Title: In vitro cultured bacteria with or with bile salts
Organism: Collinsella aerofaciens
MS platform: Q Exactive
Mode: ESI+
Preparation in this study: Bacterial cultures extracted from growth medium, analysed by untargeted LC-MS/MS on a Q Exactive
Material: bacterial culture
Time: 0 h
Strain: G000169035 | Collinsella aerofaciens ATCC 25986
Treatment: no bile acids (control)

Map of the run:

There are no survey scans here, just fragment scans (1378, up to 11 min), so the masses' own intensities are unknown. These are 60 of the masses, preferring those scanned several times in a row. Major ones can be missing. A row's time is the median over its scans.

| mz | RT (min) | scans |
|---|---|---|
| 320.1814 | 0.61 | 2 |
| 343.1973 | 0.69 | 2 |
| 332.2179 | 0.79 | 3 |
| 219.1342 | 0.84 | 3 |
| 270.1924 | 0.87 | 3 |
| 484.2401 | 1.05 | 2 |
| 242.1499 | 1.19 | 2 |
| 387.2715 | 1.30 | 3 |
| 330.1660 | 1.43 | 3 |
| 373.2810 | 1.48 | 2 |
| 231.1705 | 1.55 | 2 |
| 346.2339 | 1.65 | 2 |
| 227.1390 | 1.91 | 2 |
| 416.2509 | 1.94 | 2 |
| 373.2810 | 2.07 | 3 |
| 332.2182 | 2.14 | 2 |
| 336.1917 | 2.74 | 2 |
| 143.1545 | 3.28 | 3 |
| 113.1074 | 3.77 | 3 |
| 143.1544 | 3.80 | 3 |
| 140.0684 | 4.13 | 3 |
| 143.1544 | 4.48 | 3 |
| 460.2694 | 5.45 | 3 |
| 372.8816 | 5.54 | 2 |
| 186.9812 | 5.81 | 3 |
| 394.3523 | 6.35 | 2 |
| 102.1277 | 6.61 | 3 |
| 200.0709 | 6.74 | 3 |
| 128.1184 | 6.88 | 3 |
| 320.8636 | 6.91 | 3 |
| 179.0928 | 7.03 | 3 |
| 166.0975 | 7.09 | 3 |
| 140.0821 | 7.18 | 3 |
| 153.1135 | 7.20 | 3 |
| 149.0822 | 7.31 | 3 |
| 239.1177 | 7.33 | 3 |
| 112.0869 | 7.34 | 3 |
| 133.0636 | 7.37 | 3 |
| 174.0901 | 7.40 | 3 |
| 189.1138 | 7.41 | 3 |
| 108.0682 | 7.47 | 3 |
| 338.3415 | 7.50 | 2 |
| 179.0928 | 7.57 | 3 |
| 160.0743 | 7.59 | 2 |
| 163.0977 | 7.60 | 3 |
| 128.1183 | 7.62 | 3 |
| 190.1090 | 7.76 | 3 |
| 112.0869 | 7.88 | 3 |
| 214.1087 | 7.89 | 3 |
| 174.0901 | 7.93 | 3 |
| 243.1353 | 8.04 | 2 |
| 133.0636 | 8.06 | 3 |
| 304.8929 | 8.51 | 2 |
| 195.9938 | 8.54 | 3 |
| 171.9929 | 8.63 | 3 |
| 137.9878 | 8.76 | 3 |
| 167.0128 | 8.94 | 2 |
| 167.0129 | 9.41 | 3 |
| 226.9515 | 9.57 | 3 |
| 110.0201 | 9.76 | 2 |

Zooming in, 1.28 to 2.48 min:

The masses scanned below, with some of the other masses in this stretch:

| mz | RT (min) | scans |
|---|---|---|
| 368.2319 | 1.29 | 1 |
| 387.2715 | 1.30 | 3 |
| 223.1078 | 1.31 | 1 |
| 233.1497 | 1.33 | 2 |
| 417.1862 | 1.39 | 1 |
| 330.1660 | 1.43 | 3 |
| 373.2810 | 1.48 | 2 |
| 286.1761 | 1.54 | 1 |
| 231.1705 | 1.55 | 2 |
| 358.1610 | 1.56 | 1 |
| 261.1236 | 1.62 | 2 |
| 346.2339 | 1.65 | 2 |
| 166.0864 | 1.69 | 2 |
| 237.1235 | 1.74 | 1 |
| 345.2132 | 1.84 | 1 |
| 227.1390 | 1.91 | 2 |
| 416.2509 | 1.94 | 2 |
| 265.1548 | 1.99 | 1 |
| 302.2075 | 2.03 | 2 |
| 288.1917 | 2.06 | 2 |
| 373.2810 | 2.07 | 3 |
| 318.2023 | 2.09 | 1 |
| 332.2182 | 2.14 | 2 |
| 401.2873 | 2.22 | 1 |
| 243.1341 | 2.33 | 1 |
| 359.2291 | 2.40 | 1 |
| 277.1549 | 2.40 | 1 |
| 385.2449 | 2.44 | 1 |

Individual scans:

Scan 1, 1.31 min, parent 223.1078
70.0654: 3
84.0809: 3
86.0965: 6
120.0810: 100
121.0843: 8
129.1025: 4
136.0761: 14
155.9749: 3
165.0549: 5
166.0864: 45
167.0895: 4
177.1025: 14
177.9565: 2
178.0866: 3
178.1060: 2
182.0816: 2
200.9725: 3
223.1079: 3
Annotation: [M+H]+, C11H14N2O3, NCC(=O)NC(Cc1ccccc1)C(=O)O, Glycyl-L-phenylalanine [level 2]. (Organic acids and derivatives > Carboxylic acids and derivatives).
Peak assignments:
- 120.0810: C8H10N+ phenylalanine immonium
- 165.0549: C9H9O3+ loss of C2H6N2
- 166.0864: C9H12NO2+ from *NC(Cc1ccccc1)C(=O)O
- 177.1025: C10H13N2O+ loss of CH2O2
- 223.1079: C11H15N2O3+ precursor

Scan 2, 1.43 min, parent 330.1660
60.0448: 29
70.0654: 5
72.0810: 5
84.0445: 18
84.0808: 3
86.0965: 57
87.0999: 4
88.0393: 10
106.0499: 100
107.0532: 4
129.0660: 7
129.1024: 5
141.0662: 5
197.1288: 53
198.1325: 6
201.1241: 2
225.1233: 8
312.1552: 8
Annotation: The ion is C14H24N3O6+. Likely class: Carboxylic acids and derivatives.
Structure candidates, most likely first:
- Glu-Leu-Ser, CC(C)CC(NC(=O)C(N)CCC(=O)O)C(=O)NC(CO)C(=O)O as [M+H-H2O]+, p=12%
- CC(C)CC(NC(=O)C1CCC(=O)N1)C(=O)NC(CO)C(=O)O as [M+H]+ (in silico), p=7%
- Glu-Ile-Ser, CCC(C)C(NC(=O)C(N)CCC(=O)O)C(=O)NC(CO)C(=O)O as [M+H-H2O]+, p=4%
- none of these, p=77%
Peak assignments:
- 60.0448: C2H6NO+
- 70.0654: C4H8N+
- 72.0810: C4H10N+
- 84.0445: C4H6NO+
- 86.0965: C5H12N+
- 88.0393: C3H6NO2+
- 106.0499: C3H8NO3+
- 129.0660: C5H9N2O2+
- 129.1024: C6H13N2O+
- 141.0662: C6H9N2O2+
- 197.1288: C10H17N2O2+
- 225.1233: C11H17N2O3+
- 312.1552: C14H22N3O5+ loss of H2O

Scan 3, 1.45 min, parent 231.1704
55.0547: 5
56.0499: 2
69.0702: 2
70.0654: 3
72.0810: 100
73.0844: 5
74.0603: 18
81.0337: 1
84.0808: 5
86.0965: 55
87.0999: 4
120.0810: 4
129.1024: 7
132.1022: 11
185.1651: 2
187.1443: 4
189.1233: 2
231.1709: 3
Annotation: Ion C11H23N2O3+, likely [M+H]+ of C11H22N2O3; structure open. Likely class: Carboxylic acids and derivatives.
Structure candidates for C11H22N2O3 [M+H]+, most likely first:
- Valylleucine, CC(C)CC(NC(=O)C(N)C(C)C)C(=O)O, p=8%
- ValylIsoleucine, CCC(C)C(NC(=O)C(N)C(C)C)C(=O)O, p=5%
- none of these, p=87%
Peak assignments:
- 55.0547: C4H7+
- 72.0810: C4H10N+
- 74.0603: C3H8NO+
- 84.0808: C5H10N+
- 86.0965: C5H12N+
- 120.0810: C8H10N+
- 129.1024: C6H13N2O+
- 132.1022: C6H14NO2+ loss of C5H9NO
- 231.1709: C11H23N2O3+ precursor

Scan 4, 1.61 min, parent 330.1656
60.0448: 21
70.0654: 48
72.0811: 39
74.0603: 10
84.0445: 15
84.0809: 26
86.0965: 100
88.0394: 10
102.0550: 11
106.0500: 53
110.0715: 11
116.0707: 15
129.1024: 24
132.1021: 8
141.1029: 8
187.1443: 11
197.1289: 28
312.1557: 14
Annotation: The ion is C14H24N3O6+.
Peak assignments:
- 60.0448: C2H6NO+
- 70.0654: C4H8N+
- 72.0811: C4H10N+
- 74.0603: C3H8NO+
- 84.0445: C4H6NO+
- 84.0809: C5H10N+
- 86.0965: C5H12N+
- 88.0394: C3H6NO2+
- 102.0550: C4H8NO2+
- 106.0500: C3H8NO3+
- 110.0715: C5H8N3+
- 116.0707: C5H10NO2+
- 129.1024: C6H13N2O+
- 132.1021: C6H14NO2+
- 141.1029: C7H13N2O+
- 187.1443: C9H19N2O2+
- 197.1289: C10H17N2O2+
- 312.1557: C14H22N3O5+ loss of H2O

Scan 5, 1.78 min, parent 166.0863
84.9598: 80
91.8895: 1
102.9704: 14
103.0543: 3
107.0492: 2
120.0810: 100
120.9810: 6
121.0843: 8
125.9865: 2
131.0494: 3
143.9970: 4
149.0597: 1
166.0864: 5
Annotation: The ion is C9H12NO2+. May be an in-source fragment.
Peak assignments:
- 120.0810: C8H10N+ loss of CH2O2
- 166.0864: C9H12NO2+ precursor

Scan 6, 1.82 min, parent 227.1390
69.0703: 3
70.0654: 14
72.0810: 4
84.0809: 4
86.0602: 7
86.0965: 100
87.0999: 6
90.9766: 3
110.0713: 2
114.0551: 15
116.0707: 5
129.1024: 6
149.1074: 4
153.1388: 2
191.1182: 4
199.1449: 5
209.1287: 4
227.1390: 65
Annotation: Ion C11H19N2O3+, likely [M+H]+ of C11H18N2O3; structure open. Likely class: Carboxylic acids and derivatives.
Structure candidates for C11H18N2O3 [M+H]+, most likely first:
- CCC(C)C1NC(=O)C2C(O)CCN2C1=O, p=6%
- CCC(C)C1NC(=O)C2CC(O)CN2C1=O, p=5%
- cyclo(L-Leu-L-4-Hyp), CC(C)CC1NC(=O)C2CC(O)CN2C1=O, p=5%
- CC(C)CC1NC(=O)C2C(O)CCN2C1=O, p=4%
- CCC(C)C1NC(=O)C2CCC(O)N2C1=O, p=3%
- none of these, p=77%
Peak assignments:
- 70.0654: C4H8N+
- 72.0810: C4H10N+
- 84.0809: C5H10N+
- 86.0602: C4H8NO+
- 86.0965: C5H12N+
- 114.0551: C5H8NO2+
- 116.0707: C5H10NO2+
- 129.1024: C6H13N2O+ loss of C5H6O2
- 149.1074: C9H13N2+ loss of C2H6O3
- 199.1449: C10H19N2O2+ loss of CO
- 227.1390: C11H19N2O3+ precursor

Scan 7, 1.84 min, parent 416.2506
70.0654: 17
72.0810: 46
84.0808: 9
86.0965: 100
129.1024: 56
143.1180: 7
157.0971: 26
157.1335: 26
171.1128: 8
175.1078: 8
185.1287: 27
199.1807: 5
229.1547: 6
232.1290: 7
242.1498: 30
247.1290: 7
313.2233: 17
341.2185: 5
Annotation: Ion C18H34N5O6+, likely [M+H]+ of C18H33N5O6; structure open.
Structure candidates for C18H33N5O6 [M+H]+, most likely first:
- CCC(C)C(N)C(=O)NC(C)C(=O)NCC(=O)NC(C(=O)NCC(=O)O)C(C)C (in silico), p=9%
- CC(C)CC(N)C(=O)NC(C)C(=O)NCC(=O)NC(C(=O)NCC(=O)O)C(C)C (in silico), p=3%
- none of these, p=88%
Peak assignments:
- 70.0654: C4H8N+
- 72.0810: C4H10N+
- 84.0808: C5H10N+
- 86.0965: C5H12N+
- 129.1024: C6H13N2O+
- 143.1180: C7H15N2O+
- 157.0971: C7H13N2O2+
- 157.1335: C8H17N2O+
- 171.1128: C8H15N2O2+
- 175.1078: C7H15N2O3+
- 185.1287: C9H17N2O2+
- 199.1807: C11H23N2O+
- 229.1547: C11H21N2O3+
- 232.1290: C9H18N3O4+
- 242.1498: C11H20N3O3+
- 247.1290: C10H19N2O5+
- 313.2233: C15H29N4O3+
- 341.2185: C16H29N4O4+ loss of C2H5NO2

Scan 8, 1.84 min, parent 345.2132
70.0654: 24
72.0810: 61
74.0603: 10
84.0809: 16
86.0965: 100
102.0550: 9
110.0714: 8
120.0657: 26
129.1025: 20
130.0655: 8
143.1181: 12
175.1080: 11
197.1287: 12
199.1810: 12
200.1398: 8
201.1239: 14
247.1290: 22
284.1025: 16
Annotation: Ion C15H29N4O5+, likely [M+H]+ of C15H28N4O5; structure open.
Peak assignments:
- 70.0654: C4H8N+
- 72.0810: C4H10N+
- 74.0603: C3H8NO+
- 84.0809: C5H10N+
- 86.0965: C5H12N+
- 102.0550: C4H8NO2+
- 110.0714: C5H8N3+
- 120.0657: C4H10NO3+
- 129.1025: C6H13N2O+
- 130.0655: C9H8N+
- 143.1181: C7H15N2O+
- 175.1080: C7H15N2O3+
- 197.1287: C10H17N2O2+
- 199.1810: C11H23N2O+
- 200.1398: C9H18N3O2+
- 201.1239: C9H17N2O3+
- 247.1290: C10H19N2O5+ loss of C5H10N2

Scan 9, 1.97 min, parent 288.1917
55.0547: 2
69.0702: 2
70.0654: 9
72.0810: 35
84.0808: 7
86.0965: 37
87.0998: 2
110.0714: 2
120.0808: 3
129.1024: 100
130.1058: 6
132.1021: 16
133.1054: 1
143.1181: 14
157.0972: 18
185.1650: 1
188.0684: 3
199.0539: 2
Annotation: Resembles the [M+H]+ spectrum of ValylIsoleucine (CCC(C)C(NC(=O)C(N)C(C)C)C(=O)O, m/z 231.1703); the precursor differs by +C2H3NO. Ion C13H26N3O4+, neutral C13H25N3O4. The scaffold is a hypothesis.
Peak assignments:
- 55.0547: C4H7+
- 70.0654: C4H8N+
- 72.0810: C4H10N+
- 84.0808: C5H10N+
- 86.0965: C5H12N+
- 129.1024: C6H13N2O+
- 132.1021: C6H14NO2+
- 143.1181: C7H15N2O+
- 185.1650: C10H21N2O+

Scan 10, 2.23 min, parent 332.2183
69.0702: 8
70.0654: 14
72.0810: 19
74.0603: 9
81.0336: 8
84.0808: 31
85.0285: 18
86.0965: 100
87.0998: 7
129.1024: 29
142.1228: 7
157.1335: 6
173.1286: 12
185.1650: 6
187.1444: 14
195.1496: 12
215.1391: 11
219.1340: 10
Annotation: Ion C15H30N3O5+, likely [M+H]+ of C15H29N3O5; structure open.
Peak assignments:
- 69.0702: C5H9+
- 70.0654: C4H8N+
- 72.0810: C4H10N+
- 74.0603: C3H8NO+
- 81.0336: C5H5O+
- 84.0808: C5H10N+
- 85.0285: C4H5O2+
- 86.0965: C5H12N+
- 129.1024: C6H13N2O+
- 142.1228: C8H16NO+
- 157.1335: C8H17N2O+
- 173.1286: C8H17N2O2+
- 185.1650: C10H21N2O+
- 187.1444: C9H19N2O2+
- 195.1496: C11H19N2O+
- 215.1391: C10H19N2O3+
- 219.1340: C9H19N2O4+

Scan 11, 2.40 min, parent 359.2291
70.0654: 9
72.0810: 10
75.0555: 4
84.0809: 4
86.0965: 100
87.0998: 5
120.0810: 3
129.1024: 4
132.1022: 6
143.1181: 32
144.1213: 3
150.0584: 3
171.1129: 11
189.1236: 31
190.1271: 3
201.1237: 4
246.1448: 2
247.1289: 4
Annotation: Ion C16H31N4O5+, likely [M+H]+ of C16H30N4O5; structure open. Likely class: Polypeptides.
Peak assignments:
- 70.0654: C4H8N+
- 72.0810: C4H10N+
- 75.0555: C2H7N2O+
- 86.0965: C5H12N+
- 129.1024: C6H13N2O+
- 132.1022: C6H14NO2+
- 143.1181: C7H15N2O+
- 171.1129: C8H15N2O2+
- 189.1236: C8H17N2O3+
- 201.1237: C9H17N2O3+

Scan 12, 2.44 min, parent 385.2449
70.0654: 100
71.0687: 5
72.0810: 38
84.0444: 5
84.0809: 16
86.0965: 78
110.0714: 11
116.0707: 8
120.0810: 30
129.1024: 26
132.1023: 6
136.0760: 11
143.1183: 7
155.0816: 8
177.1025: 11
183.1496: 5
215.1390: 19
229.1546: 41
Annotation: Ion C18H33N4O5+, likely [M+H]+ of C18H32N4O5; structure open. Likely class: Polypeptides.
Peak assignments:
- 70.0654: C4H8N+
- 72.0810: C4H10N+
- 84.0444: C4H6NO+
- 84.0809: C5H10N+
- 86.0965: C5H12N+
- 110.0714: C5H8N3+
- 116.0707: C5H10NO2+
- 120.0810: C8H10N+
- 129.1024: C6H13N2O+
- 132.1023: C6H14NO2+
- 136.0760: C8H10NO+
- 143.1183: C7H15N2O+
- 155.0816: C7H11N2O2+
- 177.1025: C10H13N2O+
- 183.1496: C10H19N2O+
- 215.1390: C10H19N2O3+
- 229.1546: C11H21N2O3+

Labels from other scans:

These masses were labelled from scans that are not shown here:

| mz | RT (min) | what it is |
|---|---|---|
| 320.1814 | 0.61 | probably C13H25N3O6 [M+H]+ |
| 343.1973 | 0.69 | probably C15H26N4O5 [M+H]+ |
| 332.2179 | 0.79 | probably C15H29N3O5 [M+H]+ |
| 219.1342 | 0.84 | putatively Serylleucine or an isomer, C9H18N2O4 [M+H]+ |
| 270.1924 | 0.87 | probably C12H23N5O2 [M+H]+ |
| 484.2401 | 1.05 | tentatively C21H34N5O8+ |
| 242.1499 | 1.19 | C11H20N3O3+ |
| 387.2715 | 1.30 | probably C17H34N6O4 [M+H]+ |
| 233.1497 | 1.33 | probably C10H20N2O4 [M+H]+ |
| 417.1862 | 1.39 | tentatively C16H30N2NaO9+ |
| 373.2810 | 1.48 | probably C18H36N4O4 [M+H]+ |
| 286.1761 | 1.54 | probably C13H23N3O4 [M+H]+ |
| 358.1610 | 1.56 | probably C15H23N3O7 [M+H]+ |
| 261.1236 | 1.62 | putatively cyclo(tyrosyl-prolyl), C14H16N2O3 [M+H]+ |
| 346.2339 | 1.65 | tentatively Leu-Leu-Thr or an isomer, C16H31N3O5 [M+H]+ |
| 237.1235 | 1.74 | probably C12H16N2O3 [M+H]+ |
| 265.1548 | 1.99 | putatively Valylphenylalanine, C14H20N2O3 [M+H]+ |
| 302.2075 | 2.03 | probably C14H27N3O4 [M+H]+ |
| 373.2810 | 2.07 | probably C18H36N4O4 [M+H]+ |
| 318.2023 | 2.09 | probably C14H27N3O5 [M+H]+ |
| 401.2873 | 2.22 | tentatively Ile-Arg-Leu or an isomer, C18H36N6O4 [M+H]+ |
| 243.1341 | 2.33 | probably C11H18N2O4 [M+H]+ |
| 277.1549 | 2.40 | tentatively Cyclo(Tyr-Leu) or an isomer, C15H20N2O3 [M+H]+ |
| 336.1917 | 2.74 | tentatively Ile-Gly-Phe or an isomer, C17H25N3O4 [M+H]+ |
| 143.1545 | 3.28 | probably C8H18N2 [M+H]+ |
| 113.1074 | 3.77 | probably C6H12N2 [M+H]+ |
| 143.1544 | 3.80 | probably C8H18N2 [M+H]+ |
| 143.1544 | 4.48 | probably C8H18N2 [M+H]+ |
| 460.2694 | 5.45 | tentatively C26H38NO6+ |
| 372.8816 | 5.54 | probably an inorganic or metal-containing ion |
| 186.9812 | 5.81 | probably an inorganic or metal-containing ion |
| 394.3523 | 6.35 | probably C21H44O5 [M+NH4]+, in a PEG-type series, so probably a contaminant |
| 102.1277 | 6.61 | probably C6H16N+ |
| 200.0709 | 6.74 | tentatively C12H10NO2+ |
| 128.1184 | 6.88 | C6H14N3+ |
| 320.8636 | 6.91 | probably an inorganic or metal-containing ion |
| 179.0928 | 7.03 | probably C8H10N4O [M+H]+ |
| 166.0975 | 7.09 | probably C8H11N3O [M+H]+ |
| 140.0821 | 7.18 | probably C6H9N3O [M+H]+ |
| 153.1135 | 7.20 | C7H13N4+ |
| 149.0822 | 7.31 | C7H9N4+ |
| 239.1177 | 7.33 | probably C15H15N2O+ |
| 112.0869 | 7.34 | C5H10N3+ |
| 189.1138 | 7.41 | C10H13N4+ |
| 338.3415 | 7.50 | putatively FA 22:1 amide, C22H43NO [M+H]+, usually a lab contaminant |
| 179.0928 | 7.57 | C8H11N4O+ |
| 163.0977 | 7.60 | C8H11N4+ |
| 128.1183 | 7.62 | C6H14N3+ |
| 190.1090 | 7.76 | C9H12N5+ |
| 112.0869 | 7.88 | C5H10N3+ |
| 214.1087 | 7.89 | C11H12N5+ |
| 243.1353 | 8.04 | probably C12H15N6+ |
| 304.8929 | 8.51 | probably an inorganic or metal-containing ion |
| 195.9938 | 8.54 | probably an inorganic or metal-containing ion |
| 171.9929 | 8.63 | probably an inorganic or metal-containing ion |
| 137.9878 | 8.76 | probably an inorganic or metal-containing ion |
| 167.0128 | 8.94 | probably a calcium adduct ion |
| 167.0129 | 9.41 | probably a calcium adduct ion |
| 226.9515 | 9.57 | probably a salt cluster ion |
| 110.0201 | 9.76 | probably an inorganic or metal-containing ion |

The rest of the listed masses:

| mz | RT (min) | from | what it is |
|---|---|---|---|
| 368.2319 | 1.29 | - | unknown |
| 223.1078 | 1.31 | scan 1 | putatively Glycyl-L-phenylalanine, C11H14N2O3 [M+H]+ |
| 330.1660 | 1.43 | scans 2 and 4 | C14H24N3O6+ |
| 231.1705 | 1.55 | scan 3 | probably C11H22N2O3 [M+H]+ |
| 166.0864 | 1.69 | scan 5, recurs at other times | C9H12NO2+ (perhaps background, or a peak's tail) |
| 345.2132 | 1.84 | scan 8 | probably C15H28N4O5 [M+H]+ |
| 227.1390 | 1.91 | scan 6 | probably C11H18N2O3 [M+H]+ |
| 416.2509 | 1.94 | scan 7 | probably C18H33N5O6 [M+H]+ |
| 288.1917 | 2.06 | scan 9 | probably C13H25N3O4 [M+H]+ |
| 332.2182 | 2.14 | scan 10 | probably C15H29N3O5 [M+H]+ |
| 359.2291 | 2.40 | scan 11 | probably C16H30N4O5 [M+H]+ |
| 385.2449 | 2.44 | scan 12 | probably C18H32N4O5 [M+H]+ |
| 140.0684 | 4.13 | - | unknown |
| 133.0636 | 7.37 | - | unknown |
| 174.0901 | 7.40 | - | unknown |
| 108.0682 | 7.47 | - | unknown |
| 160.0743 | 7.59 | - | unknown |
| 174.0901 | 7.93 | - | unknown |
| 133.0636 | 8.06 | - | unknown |